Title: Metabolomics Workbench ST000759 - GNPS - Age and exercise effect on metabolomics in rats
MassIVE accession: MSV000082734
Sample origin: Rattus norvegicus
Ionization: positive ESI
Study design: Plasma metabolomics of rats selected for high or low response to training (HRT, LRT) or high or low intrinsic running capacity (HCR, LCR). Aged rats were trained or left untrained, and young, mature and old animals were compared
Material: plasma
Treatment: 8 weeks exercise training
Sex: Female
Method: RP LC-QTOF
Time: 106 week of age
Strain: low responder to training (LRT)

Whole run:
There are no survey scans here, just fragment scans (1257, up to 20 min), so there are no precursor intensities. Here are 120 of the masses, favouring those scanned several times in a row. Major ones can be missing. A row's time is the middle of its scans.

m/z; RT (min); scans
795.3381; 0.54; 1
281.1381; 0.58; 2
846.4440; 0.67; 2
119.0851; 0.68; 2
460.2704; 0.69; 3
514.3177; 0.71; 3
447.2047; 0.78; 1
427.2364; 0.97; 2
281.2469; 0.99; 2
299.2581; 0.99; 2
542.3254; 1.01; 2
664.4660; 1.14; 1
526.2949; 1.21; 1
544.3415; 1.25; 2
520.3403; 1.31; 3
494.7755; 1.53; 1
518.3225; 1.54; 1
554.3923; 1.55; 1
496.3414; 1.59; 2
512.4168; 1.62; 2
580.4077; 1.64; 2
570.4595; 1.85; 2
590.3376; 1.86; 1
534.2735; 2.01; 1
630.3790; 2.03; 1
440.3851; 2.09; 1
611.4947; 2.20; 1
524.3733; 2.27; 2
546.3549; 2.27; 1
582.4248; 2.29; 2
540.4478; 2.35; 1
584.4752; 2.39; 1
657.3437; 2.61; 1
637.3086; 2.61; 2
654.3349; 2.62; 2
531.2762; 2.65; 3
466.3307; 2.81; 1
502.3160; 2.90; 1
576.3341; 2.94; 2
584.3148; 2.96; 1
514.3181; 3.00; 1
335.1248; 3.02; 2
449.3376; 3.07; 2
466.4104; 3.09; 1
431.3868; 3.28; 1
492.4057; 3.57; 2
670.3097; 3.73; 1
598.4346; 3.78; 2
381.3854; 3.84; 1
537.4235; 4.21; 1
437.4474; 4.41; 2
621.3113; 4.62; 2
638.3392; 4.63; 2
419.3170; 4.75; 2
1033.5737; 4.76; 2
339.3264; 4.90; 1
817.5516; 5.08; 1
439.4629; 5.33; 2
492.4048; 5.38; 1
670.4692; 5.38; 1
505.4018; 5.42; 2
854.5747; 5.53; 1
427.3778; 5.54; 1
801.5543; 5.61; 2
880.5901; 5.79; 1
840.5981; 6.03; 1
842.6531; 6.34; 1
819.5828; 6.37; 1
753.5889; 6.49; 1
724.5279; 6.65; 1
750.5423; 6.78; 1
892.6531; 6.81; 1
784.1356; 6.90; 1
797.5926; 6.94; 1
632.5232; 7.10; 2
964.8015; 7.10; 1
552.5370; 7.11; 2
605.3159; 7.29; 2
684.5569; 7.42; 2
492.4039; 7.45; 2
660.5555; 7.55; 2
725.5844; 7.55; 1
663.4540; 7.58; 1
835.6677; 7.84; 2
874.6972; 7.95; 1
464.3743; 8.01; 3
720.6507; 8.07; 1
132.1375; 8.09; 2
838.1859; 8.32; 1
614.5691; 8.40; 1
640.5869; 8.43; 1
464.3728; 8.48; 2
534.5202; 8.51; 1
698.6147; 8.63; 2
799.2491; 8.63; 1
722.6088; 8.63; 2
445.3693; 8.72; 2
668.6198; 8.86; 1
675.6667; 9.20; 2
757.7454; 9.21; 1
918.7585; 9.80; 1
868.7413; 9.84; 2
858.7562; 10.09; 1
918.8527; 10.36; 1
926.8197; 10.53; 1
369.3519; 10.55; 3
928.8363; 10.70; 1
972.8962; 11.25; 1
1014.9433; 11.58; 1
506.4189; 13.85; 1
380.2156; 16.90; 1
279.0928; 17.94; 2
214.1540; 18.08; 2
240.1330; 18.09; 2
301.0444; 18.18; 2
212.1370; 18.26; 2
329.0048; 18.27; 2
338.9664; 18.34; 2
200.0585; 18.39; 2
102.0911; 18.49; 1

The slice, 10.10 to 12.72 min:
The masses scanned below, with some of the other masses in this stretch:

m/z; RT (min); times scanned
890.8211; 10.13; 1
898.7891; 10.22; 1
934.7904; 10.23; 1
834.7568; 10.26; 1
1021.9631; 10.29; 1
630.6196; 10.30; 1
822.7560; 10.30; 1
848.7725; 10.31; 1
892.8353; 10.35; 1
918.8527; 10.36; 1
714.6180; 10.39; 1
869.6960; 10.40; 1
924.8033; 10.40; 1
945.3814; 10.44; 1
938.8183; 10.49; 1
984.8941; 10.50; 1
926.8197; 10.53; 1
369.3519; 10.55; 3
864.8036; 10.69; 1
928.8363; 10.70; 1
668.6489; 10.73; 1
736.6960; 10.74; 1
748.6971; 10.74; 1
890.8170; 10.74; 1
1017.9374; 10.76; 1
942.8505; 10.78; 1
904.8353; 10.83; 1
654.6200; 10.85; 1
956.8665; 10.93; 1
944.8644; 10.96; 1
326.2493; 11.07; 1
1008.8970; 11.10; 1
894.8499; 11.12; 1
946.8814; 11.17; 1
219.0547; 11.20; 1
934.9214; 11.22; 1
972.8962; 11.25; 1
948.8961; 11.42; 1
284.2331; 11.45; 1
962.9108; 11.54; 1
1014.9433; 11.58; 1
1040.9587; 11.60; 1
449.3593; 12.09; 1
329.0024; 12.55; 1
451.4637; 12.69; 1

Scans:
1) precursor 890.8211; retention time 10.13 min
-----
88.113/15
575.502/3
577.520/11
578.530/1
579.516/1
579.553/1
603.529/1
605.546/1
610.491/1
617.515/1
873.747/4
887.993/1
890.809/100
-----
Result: Ion formula C56H108NO6+; adduct and structure open. (p = 1.00). Class: Glycerolipids.
Assigned peaks:
  575.502: C37H67O4+
  577.520: C37H69O4+
  890.809: C56H108NO6+ (precursor)

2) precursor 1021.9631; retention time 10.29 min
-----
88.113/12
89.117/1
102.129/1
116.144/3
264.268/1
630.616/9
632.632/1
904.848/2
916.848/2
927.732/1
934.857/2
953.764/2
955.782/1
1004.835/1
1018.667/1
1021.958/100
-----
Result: Fragments with one fitting formula: 116.144 C7H18N+, 102.129 C6H16N+, 88.113 C5H14N+.

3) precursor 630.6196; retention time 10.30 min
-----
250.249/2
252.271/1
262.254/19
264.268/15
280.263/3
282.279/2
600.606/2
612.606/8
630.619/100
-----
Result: Ion formula C42H80NO2+; adduct and structure open. (p = 1.00).
Assigned peaks:
  262.254: C18H32N+
  264.268: C18H34N+
  280.263: C18H34NO+
  282.279: C18H36NO+
  600.606: C41H78NO+ loss of CH2O
  612.606: C42H78NO+ loss of H2O
  630.619: C42H80NO2+ (precursor)

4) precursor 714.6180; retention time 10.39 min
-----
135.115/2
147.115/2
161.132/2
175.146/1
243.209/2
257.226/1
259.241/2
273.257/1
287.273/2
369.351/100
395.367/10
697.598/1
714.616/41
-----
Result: cholesteryl ester; CE 22:6; C49H76O2; [M+NH4]+.
Assigned peaks:
  369.351: C27H45+
  395.367: C29H47+
  714.616: C49H80NO2+ (precursor)

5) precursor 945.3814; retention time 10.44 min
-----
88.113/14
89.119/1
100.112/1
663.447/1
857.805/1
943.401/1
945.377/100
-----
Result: Fragments with one fitting formula: 100.112 C6H14N+, 88.113 C5H14N+.

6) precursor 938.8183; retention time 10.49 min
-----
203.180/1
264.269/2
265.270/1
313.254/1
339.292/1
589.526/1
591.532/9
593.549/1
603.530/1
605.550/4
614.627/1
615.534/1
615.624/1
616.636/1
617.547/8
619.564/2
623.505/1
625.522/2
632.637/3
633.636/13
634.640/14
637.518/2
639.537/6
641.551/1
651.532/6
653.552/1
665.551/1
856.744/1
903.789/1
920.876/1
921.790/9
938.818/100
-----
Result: Ion formula C60H108NO6+; adduct and structure open. (p = 0.96). Class: Glycerolipids.
Assigned peaks:
  264.269: C18H34N+
  313.254: C22H33O+
  339.292: C21H39O3+
  591.532: C38H71O4+
  593.549: C38H73O4+
  605.550: C39H73O4+
  615.534: C40H71O4+
  616.636: C42H82NO+
  619.564: C40H75O4+
  623.505: C41H67O4+
  625.522: C41H69O4+
  632.637: C42H82NO2+
  633.636: C46H81+
  634.640: C46H82+•
  637.518: C42H69O4+
  639.537: C42H71O4+
  641.551: C42H73O4+
  651.532: C43H71O4+
  653.552: C43H73O4+
  665.551: C44H73O4+
  856.744: C54H98NO6+ loss of C6H10
  921.790: C60H105O6+ loss of NH3
  938.818: C60H108NO6+ (precursor)

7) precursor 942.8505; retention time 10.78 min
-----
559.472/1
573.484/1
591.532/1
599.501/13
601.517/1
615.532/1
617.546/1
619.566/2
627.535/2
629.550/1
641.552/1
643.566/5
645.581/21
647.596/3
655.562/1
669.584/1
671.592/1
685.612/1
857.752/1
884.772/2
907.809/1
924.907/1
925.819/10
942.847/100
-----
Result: Level 3: TG 57:4 | C60H108O6 | [M+NH4]+. Sum composition; the individual chains are not resolved.
Assigned peaks:
  599.501: C39H67O4+
  601.517: C39H69O4+
  615.532: C40H71O4+
  619.566: C40H75O4+
  627.535: C41H71O4+
  629.550: C41H73O4+
  641.552: C42H73O4+
  643.566: C42H75O4+
  645.581: C42H77O4+
  647.596: C42H79O4+
  669.584: C44H77O4+
  685.612: C45H81O4+
  884.772: C56H102NO6+ loss of C4H10
  907.809: C60H107O5+ loss of H2O + NH3
  925.819: C60H109O6+ loss of NH3
  942.847: C60H112NO6+ (precursor)

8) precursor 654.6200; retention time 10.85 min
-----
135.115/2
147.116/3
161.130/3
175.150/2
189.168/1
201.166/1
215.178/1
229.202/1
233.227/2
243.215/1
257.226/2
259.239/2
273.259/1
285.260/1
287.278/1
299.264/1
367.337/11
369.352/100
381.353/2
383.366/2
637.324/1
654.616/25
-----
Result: CE 17:1, C44H76O2, [M+NH4]+; cholesteryl ester by its class-specific fragments.
Assigned peaks:
  367.337: C27H43+
  369.352: C27H45+
  654.616: C44H80NO2+ (precursor)

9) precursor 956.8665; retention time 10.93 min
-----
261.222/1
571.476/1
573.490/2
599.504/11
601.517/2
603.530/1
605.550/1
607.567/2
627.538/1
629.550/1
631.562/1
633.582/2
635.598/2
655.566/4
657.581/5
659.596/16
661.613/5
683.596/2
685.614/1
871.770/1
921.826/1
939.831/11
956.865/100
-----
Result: Ion formula C61H114NO6+; adduct and structure open. (p = 1.00). Class: Glycerolipids.
Assigned peaks:
  571.476: C37H63O4+
  573.490: C37H65O4+
  599.504: C39H67O4+
  601.517: C39H69O4+
  605.550: C39H73O4+
  607.567: C39H75O4+
  627.538: C41H71O4+
  629.550: C41H73O4+
  633.582: C41H77O4+
  635.598: C41H79O4+
  655.566: C43H75O4+
  657.581: C43H77O4+
  659.596: C43H79O4+
  661.613: C43H81O4+
  683.596: C45H79O4+
  685.614: C45H81O4+
  921.826: C61H109O5+ loss of H2O + NH3
  956.865: C61H114NO6+ (precursor)

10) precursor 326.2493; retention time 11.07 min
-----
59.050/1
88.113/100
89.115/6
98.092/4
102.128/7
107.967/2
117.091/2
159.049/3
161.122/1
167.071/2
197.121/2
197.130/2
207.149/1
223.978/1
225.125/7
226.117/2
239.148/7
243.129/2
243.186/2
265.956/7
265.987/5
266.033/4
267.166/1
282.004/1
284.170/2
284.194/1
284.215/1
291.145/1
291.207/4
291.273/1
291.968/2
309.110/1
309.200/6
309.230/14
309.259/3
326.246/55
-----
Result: Ranked ion formulas (unconfirmed): C22H32NO+ 0.24. Fragments with one fitting formula: 102.128 C6H16N+, 88.113 C5H14N+.

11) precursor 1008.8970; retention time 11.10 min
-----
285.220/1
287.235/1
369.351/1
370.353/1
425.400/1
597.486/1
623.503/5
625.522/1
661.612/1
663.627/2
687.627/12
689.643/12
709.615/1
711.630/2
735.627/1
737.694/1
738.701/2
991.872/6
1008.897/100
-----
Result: [M+NH4]+ of TG 62:6, C65H114O6 (rule-based lipid annotation). Only the total of carbons and double bonds is known.
Assigned peaks:
  285.220: C20H29O+
  369.351: C27H45+
  425.400: C27H53O3+
  597.486: C39H65O4+
  623.503: C41H67O4+
  625.522: C41H69O4+
  661.612: C43H81O4+
  663.627: C43H83O4+
  687.627: C45H83O4+
  689.643: C45H85O4+
  709.615: C47H81O4+
  711.630: C47H83O4+
  735.627: C49H83O4+
  738.701: C46H92NO5+
  991.872: C65H115O6+ loss of NH3
  1008.897: C65H118NO6+ (precursor)

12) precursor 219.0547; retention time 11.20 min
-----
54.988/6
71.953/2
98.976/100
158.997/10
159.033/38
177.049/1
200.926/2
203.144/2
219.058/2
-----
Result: Reads as metal adduct ion. (p = 0.60)

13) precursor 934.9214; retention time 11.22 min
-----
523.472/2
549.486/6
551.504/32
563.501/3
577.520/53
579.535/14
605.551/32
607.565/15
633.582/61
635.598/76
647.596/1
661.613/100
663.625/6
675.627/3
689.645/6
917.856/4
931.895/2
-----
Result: Ion formula probably C60H120NO5+.

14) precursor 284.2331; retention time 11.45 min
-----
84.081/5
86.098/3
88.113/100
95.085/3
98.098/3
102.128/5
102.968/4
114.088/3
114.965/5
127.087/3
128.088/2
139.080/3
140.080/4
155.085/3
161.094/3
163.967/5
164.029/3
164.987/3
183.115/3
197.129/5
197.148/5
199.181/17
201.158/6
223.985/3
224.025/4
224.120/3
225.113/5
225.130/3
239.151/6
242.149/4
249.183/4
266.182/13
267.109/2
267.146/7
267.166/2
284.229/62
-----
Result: Ranked ion formulas (unconfirmed): C15H30N3O2+ 0.12. Fragments with one fitting formula: 102.128 C6H16N+, 88.113 C5H14N+, 84.081 C5H10N+.

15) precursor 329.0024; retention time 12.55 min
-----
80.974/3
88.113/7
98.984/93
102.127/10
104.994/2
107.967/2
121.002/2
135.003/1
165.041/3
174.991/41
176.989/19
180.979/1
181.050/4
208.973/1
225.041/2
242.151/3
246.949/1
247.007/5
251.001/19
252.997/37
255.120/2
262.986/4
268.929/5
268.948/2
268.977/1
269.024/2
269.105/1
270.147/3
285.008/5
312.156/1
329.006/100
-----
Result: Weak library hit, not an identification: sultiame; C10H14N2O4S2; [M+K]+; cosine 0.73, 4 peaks. Fragments with one fitting formula: 102.127 C6H16N+.

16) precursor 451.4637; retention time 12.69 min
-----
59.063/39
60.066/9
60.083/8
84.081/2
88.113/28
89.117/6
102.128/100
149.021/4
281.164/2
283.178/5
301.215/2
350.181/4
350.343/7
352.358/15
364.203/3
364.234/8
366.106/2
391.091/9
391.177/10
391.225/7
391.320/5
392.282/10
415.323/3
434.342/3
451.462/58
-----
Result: Fragments with one fitting formula: 102.128 C6H16N+, 88.113 C5H14N+.

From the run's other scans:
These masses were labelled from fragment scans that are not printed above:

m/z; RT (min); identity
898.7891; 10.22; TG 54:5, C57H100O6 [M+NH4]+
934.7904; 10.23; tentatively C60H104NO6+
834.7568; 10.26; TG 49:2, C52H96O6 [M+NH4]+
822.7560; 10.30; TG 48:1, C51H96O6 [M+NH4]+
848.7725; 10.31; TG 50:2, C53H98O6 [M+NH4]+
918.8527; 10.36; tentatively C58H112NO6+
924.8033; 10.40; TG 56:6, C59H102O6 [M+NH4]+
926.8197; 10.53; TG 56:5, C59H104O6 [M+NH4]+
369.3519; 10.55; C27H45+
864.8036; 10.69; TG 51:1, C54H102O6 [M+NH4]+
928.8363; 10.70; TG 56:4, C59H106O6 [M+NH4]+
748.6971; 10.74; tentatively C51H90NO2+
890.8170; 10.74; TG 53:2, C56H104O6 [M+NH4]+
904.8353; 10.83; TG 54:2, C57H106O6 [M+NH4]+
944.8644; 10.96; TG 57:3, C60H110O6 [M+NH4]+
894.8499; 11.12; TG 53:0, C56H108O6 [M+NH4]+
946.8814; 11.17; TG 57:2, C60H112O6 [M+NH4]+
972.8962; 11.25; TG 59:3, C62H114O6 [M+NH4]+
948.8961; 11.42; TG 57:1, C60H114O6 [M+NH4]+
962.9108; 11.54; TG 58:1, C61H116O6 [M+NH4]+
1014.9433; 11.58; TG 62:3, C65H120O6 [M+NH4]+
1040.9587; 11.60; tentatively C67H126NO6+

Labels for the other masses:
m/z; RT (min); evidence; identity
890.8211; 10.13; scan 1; C56H108NO6+
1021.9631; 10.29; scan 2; unknown
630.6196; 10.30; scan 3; C42H80NO2+
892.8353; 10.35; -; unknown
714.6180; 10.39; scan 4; CE 22:6, C49H76O2 [M+NH4]+
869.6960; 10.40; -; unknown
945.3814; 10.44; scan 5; unknown
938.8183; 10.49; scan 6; C60H108NO6+
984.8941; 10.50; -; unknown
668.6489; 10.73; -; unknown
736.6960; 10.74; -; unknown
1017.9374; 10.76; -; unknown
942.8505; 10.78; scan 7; TG 57:4, C60H108O6 [M+NH4]+
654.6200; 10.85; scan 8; CE 17:1, C44H76O2 [M+NH4]+
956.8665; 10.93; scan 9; C61H114NO6+
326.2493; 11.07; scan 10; unknown
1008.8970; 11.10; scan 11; TG 62:6, C65H114O6 [M+NH4]+
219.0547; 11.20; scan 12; probably a metal adduct ion
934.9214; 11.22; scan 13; tentatively C60H120NO5+
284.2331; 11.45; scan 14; unknown
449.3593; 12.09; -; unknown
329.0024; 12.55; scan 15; unknown
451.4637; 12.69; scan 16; unknown